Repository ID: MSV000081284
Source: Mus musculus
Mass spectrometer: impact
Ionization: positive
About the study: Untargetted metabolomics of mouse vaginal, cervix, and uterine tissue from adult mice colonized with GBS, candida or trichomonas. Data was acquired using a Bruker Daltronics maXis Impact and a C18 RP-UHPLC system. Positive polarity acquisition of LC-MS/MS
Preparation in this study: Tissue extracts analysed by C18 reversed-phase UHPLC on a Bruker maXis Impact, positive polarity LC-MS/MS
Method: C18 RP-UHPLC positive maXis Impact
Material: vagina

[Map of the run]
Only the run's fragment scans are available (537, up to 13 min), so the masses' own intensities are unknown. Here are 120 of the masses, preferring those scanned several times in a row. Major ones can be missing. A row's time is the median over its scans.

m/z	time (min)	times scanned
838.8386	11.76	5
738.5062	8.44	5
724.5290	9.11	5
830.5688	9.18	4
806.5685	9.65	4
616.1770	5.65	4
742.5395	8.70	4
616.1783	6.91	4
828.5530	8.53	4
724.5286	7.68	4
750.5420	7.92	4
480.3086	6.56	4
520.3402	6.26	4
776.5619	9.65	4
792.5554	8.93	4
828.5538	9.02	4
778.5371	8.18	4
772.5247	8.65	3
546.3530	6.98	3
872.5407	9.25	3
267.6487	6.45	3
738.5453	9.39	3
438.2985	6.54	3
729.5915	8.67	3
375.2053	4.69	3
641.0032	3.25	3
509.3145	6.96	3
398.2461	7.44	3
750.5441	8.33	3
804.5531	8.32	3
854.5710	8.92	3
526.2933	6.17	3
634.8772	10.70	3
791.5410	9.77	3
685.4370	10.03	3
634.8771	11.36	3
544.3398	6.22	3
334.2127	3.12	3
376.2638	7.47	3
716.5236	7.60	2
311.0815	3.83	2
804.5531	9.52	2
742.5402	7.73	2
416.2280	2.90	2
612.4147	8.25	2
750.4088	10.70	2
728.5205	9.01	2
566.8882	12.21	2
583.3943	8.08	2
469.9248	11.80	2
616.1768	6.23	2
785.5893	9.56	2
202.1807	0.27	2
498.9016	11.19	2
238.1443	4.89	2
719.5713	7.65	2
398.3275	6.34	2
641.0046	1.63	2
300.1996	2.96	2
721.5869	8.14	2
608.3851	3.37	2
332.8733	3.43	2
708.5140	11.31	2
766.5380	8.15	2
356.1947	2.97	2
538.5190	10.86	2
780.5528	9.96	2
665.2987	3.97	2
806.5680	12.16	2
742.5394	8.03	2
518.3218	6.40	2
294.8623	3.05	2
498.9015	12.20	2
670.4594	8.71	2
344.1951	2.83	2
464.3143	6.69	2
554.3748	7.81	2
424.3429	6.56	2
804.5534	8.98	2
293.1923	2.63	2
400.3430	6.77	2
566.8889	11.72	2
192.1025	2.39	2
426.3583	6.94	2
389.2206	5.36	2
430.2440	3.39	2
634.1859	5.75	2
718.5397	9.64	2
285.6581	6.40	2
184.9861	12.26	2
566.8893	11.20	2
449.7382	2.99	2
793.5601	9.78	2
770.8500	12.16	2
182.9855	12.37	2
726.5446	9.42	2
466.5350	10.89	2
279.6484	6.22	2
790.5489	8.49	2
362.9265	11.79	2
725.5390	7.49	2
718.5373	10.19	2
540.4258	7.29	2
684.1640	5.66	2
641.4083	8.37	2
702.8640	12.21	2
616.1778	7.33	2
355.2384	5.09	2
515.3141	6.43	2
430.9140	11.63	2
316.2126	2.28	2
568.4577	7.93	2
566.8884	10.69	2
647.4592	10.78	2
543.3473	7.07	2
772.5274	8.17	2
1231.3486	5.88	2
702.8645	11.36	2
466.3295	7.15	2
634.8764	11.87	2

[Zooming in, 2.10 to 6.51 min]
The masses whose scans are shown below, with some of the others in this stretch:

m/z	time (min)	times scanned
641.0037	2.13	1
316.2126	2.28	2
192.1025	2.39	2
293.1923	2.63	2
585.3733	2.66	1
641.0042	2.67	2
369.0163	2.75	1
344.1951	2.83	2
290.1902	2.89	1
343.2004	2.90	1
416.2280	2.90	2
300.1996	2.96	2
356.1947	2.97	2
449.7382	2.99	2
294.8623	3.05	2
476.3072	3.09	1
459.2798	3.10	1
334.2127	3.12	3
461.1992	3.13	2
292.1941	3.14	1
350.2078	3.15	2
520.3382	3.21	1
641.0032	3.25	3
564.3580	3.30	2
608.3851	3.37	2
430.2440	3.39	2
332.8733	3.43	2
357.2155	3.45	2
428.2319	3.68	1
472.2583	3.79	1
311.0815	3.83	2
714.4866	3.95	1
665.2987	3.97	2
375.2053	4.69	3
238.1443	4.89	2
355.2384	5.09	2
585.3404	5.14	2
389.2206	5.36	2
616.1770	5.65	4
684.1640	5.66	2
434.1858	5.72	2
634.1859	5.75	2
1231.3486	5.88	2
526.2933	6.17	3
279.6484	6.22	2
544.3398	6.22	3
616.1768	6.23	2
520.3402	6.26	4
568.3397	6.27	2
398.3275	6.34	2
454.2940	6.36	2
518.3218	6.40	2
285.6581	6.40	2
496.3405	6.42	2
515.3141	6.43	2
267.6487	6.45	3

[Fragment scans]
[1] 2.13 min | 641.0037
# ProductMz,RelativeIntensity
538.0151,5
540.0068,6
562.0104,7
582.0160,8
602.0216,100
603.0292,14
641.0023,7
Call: Likely inorganic or metal-containing ion. A better scan would help confirm this.

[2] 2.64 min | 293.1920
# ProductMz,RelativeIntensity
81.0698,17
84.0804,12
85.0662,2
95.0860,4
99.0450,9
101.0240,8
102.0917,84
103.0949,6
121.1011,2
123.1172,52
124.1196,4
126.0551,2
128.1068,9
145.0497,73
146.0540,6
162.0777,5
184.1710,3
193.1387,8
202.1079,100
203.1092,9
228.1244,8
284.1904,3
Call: By mass alone: 123.1172 C9H15+, 84.0804 C5H10N+, 81.0698 C6H9+. Formula: undetermined. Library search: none.

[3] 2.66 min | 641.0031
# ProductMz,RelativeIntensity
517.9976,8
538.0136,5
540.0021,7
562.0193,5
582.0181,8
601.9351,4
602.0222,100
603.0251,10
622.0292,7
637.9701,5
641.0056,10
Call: Likely inorganic or metal-containing ion. A better scan would help confirm this.

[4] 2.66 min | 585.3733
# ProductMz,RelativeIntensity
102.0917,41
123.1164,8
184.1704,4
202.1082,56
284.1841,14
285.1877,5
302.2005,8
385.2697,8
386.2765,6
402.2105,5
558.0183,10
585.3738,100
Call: Likely formula C30H52N2O9 ([M+H]+, ion C30H53N2O9+).
Peaks:
- 102.0917: C5H12NO+
- 123.1164: C9H15+
- 184.1704: C11H22NO+
- 202.1082: C9H16NO4+
- 302.2005: C18H26N2O2+•
- 385.2697: C20H37N2O5+
- 585.3738: C30H53N2O9+ precursor

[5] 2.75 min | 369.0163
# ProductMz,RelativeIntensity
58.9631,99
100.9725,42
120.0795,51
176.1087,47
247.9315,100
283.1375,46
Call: Likely inorganic or metal-containing ion. A better scan would help confirm this.

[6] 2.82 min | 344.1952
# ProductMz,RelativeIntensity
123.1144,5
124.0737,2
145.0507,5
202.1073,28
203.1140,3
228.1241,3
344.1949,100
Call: Best ion formula, uncertain: C17H27N3NaO3+. Another ion of the same compound would help confirm this.
Peaks:
- 124.0737: C5H11NNaO+
- 145.0507: C7H8NNaO+•
- 202.1073: C10H15N2NaO+•
- 344.1949: C17H27N3NaO3+ precursor

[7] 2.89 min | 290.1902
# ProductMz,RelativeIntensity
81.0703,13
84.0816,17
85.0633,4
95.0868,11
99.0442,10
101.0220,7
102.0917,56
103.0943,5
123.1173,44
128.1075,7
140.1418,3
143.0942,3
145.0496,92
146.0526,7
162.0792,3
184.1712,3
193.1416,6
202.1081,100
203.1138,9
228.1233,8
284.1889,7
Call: By mass alone: 128.1075 C7H14NO+, 123.1173 C9H15+, 102.0917 C5H12NO+, 84.0816 C5H10N+, 81.0703 C6H9+. Formula: undetermined. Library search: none.

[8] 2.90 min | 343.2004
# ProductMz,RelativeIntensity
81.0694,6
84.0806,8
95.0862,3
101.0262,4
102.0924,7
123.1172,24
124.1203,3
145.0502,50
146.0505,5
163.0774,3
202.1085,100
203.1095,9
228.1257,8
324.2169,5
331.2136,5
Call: By mass alone: 123.1172 C9H15+, 102.0924 C5H12NO+, 84.0806 C5H10N+, 81.0694 C6H9+. Formula: undetermined. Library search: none.

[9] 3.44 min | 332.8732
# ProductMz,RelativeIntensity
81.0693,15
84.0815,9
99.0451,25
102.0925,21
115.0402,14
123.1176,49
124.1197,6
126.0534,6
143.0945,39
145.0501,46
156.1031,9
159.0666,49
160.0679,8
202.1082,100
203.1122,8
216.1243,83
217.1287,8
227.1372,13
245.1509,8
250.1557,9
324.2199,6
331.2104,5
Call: By mass alone: 123.1176 C9H15+, 99.0451 C5H7O2+, 84.0815 C5H10N+, 81.0693 C6H9+. Formula: undetermined. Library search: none.

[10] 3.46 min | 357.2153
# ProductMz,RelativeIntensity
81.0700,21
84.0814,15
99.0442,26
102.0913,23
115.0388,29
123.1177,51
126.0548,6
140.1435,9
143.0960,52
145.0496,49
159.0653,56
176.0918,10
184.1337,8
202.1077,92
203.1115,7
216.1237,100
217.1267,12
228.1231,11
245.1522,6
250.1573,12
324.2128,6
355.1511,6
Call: Reads as magnesium adduct ion (MgC17H34N2O2Cl+).

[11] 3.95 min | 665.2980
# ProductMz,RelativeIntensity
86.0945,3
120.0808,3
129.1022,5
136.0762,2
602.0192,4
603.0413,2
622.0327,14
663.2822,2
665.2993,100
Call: By mass alone: 136.0762 C8H10NO+, 120.0808 C8H10N+. Formula: undetermined. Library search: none.

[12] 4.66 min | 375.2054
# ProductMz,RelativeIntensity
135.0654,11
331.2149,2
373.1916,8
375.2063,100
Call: Best ion formula, uncertain: C24H27N2O2+. A better scan would help confirm this.

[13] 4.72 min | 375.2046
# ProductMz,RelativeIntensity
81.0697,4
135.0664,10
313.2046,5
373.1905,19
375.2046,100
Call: The ion is C22H28N2NaO2+. Another ion of the same compound would help confirm this.
Peaks:
- 81.0697: C6H9+
- 313.2046: C20H27NO2+•
- 375.2046: C22H28N2NaO2+ precursor

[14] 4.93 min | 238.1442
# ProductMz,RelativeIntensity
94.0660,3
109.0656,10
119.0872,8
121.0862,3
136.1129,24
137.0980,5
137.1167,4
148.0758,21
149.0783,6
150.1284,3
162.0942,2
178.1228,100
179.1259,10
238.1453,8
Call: Likely formula C13H19NO3 ([M+H]+, ion C13H20NO3+).
Peaks:
- 109.0656: C7H9O+
- 136.1129: C9H14N+
- 148.0758: C9H10NO+ (C4H10O2 lost)
- 178.1228: C11H16NO+ (C2H4O2 lost)
- 238.1453: C13H20NO3+ precursor

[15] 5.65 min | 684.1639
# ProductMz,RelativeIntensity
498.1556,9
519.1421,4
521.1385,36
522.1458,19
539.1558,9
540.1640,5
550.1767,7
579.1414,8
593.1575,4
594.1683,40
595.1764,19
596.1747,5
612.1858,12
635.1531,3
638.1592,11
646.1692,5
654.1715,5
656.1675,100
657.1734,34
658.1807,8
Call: Mass differences fit CO to 656.1675, CH2O2 to 638.1592. Formula: undetermined. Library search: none.

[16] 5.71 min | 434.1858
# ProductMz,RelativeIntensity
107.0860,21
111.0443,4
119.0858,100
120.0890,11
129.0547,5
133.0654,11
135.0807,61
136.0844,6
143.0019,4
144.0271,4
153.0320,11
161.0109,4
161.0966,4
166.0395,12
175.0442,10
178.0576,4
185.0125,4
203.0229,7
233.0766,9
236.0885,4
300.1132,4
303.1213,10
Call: By mass alone: 119.0858 C9H11+, 107.0860 C8H11+. Formula: undetermined. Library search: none.

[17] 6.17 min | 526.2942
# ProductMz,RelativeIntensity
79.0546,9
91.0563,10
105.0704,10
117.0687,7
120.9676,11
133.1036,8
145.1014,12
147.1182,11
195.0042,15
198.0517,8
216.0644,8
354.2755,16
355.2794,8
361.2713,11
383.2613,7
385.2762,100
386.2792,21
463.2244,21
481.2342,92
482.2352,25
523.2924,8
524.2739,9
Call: Best ion formula, uncertain: C27H45NO7P+. Class: Glycerophospholipids. A better scan would help confirm this.
Peaks:
- 79.0546: C6H7+
- 105.0704: C8H9+
- 145.1014: C11H13+
- 147.1182: C11H15+
- 216.0644: C5H15NO6P+
- 385.2762: C25H37O3+
- 463.2244: C25H36O6P+
- 481.2342: C25H38O7P+ (C2H7N lost)

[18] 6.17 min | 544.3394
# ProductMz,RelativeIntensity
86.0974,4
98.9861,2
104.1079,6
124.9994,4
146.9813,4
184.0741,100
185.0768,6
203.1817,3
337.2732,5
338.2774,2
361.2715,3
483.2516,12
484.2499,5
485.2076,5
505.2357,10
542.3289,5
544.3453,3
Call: Probably LPC 20:4 or its isomer PC O-20:4, C28H50NO7P, as [M+H]+.
Peaks:
- 86.0974: C5H12N+
- 104.1079: C5H14NO+
- 184.0741: C5H15NO4P+
- 337.2732: C21H37O3+
- 544.3453: C28H51NO7P+ precursor

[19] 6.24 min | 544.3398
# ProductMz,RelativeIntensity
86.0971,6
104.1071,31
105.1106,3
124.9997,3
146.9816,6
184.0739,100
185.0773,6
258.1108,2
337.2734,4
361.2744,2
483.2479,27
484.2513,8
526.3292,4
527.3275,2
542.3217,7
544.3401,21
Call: Probably LPC 20:4, C28H50NO7P, as [M+H]+.
Peaks:
- 86.0971: C5H12N+
- 104.1071: C5H14NO+
- 184.0739: C5H15NO4P+
- 544.3401: C28H51NO7P+ precursor

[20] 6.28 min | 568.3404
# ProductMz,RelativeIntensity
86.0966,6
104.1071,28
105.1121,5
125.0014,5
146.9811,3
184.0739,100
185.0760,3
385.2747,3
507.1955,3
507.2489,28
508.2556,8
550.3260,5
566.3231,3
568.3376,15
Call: Probably LPC 22:6, C30H50NO7P, as [M+H]+.
Peaks:
- 86.0966: C5H12N+
- 104.1071: C5H14NO+
- 184.0739: C5H15NO4P+
- 568.3376: C30H51NO7P+ precursor

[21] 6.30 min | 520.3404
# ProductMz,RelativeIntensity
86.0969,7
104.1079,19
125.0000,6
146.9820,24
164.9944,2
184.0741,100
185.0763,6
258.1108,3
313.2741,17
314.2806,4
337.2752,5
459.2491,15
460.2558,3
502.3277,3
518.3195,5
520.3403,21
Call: A weak lead: LPC 18:2, C26H50NO7P, [M+H]+.
Peaks:
- 86.0969: C5H12N+
- 104.1079: C5H14NO+
- 125.0000: C2H6O4P+
- 184.0741: C5H15NO4P+
- 313.2741: C19H37O3+
- 337.2752: C21H37O3+
- 520.3403: C26H51NO7P+ precursor

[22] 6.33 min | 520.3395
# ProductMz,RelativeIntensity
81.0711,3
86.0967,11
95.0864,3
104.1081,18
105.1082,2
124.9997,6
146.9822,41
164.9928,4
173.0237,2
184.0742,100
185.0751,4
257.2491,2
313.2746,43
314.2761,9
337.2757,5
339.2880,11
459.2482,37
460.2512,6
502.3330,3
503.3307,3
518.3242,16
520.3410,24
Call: A weak lead: LPC 18:2, C26H50NO7P, [M+H]+.
Peaks:
- 86.0967: C5H12N+
- 104.1081: C5H14NO+
- 124.9997: C2H6O4P+
- 184.0742: C5H15NO4P+
- 313.2746: C19H37O3+
- 337.2757: C21H37O3+
- 520.3410: C26H51NO7P+ precursor

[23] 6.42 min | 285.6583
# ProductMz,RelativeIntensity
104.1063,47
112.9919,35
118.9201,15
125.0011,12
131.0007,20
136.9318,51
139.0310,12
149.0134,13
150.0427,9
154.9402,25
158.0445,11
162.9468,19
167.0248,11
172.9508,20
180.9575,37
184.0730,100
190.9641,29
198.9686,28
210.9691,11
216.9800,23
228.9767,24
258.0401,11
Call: Likely inorganic or metal-containing ion. A better scan would help confirm this.

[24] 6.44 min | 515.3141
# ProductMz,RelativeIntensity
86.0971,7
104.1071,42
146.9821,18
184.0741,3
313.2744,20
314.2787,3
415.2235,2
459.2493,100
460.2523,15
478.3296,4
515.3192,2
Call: By mass alone: 104.1071 C5H14NO+, 86.0971 C5H12N+. Formula: undetermined. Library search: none.

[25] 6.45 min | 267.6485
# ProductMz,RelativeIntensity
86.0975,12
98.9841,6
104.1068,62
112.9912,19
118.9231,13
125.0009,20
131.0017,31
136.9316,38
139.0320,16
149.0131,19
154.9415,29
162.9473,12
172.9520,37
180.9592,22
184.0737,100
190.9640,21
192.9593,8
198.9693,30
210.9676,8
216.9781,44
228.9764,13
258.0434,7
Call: Likely inorganic or metal-containing ion. A better scan would help confirm this.

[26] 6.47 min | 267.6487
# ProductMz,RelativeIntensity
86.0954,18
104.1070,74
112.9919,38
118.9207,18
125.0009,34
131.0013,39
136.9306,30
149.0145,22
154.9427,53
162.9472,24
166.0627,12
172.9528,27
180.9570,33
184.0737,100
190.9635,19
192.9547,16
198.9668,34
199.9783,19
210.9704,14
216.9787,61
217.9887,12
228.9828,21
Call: Likely inorganic or metal-containing ion. A better scan would help confirm this.

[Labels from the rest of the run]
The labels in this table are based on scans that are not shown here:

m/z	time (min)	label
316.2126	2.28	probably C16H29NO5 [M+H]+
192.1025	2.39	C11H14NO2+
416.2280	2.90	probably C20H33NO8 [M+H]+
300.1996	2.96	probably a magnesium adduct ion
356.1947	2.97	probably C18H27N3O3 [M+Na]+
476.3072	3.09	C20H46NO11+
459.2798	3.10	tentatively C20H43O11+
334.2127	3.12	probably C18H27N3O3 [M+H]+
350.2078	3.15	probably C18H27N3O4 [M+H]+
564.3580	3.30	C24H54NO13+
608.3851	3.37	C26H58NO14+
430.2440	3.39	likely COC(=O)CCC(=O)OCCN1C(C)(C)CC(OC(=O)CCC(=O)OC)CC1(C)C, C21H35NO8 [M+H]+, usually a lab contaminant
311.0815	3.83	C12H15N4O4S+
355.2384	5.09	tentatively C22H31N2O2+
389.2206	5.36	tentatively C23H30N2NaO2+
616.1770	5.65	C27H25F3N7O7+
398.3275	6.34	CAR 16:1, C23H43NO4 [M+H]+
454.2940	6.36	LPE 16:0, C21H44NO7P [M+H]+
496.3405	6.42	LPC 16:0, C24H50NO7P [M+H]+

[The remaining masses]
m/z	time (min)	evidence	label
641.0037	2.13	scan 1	probably an inorganic or metal-containing ion
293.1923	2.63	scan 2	not assigned
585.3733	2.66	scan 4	probably C30H52N2O9 [M+H]+
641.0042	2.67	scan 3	probably an inorganic or metal-containing ion
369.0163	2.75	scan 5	probably an inorganic or metal-containing ion
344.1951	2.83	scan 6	tentatively C17H27N3NaO3+
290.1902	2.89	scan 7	not assigned
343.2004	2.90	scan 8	not assigned
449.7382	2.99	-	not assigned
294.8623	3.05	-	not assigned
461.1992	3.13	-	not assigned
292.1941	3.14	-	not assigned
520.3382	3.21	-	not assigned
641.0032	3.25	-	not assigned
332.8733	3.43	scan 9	not assigned
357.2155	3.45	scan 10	probably a magnesium adduct ion
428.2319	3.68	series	probably a PEG-type polymer or detergent, in a series with steps of C2H4O
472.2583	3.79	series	probably a PEG-type polymer or detergent, in a series with steps of C2H4O
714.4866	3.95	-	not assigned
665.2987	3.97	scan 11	not assigned
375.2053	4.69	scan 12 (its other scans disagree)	tentatively C24H27N2O2+
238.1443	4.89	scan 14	probably C13H19NO3 [M+H]+
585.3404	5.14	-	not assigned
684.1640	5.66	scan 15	not assigned
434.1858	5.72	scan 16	not assigned
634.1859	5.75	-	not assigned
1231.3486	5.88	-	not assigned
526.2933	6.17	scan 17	tentatively C27H45NO7P+
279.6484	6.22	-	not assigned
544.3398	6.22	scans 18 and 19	likely LPC 20:4 or its isomer PC O-20:4, C28H50NO7P [M+H]+
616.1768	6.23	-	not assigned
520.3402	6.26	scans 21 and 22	tentatively LPC 18:2, C26H50NO7P [M+H]+
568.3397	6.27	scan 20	likely LPC 22:6, C30H50NO7P [M+H]+
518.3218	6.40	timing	probably [M+Na]+ of the molecule that gives 496.3405 (LPC 16:0)
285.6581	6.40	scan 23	probably an inorganic or metal-containing ion
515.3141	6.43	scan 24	not assigned
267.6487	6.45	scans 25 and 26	probably an inorganic or metal-containing ion

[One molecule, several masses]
- At 6.42 min, 2 masses probably come from one molecule, LPC 16:0 (C24H50NO7P): 496.3405 [M+H]+ and 518.3218 [M+Na]+.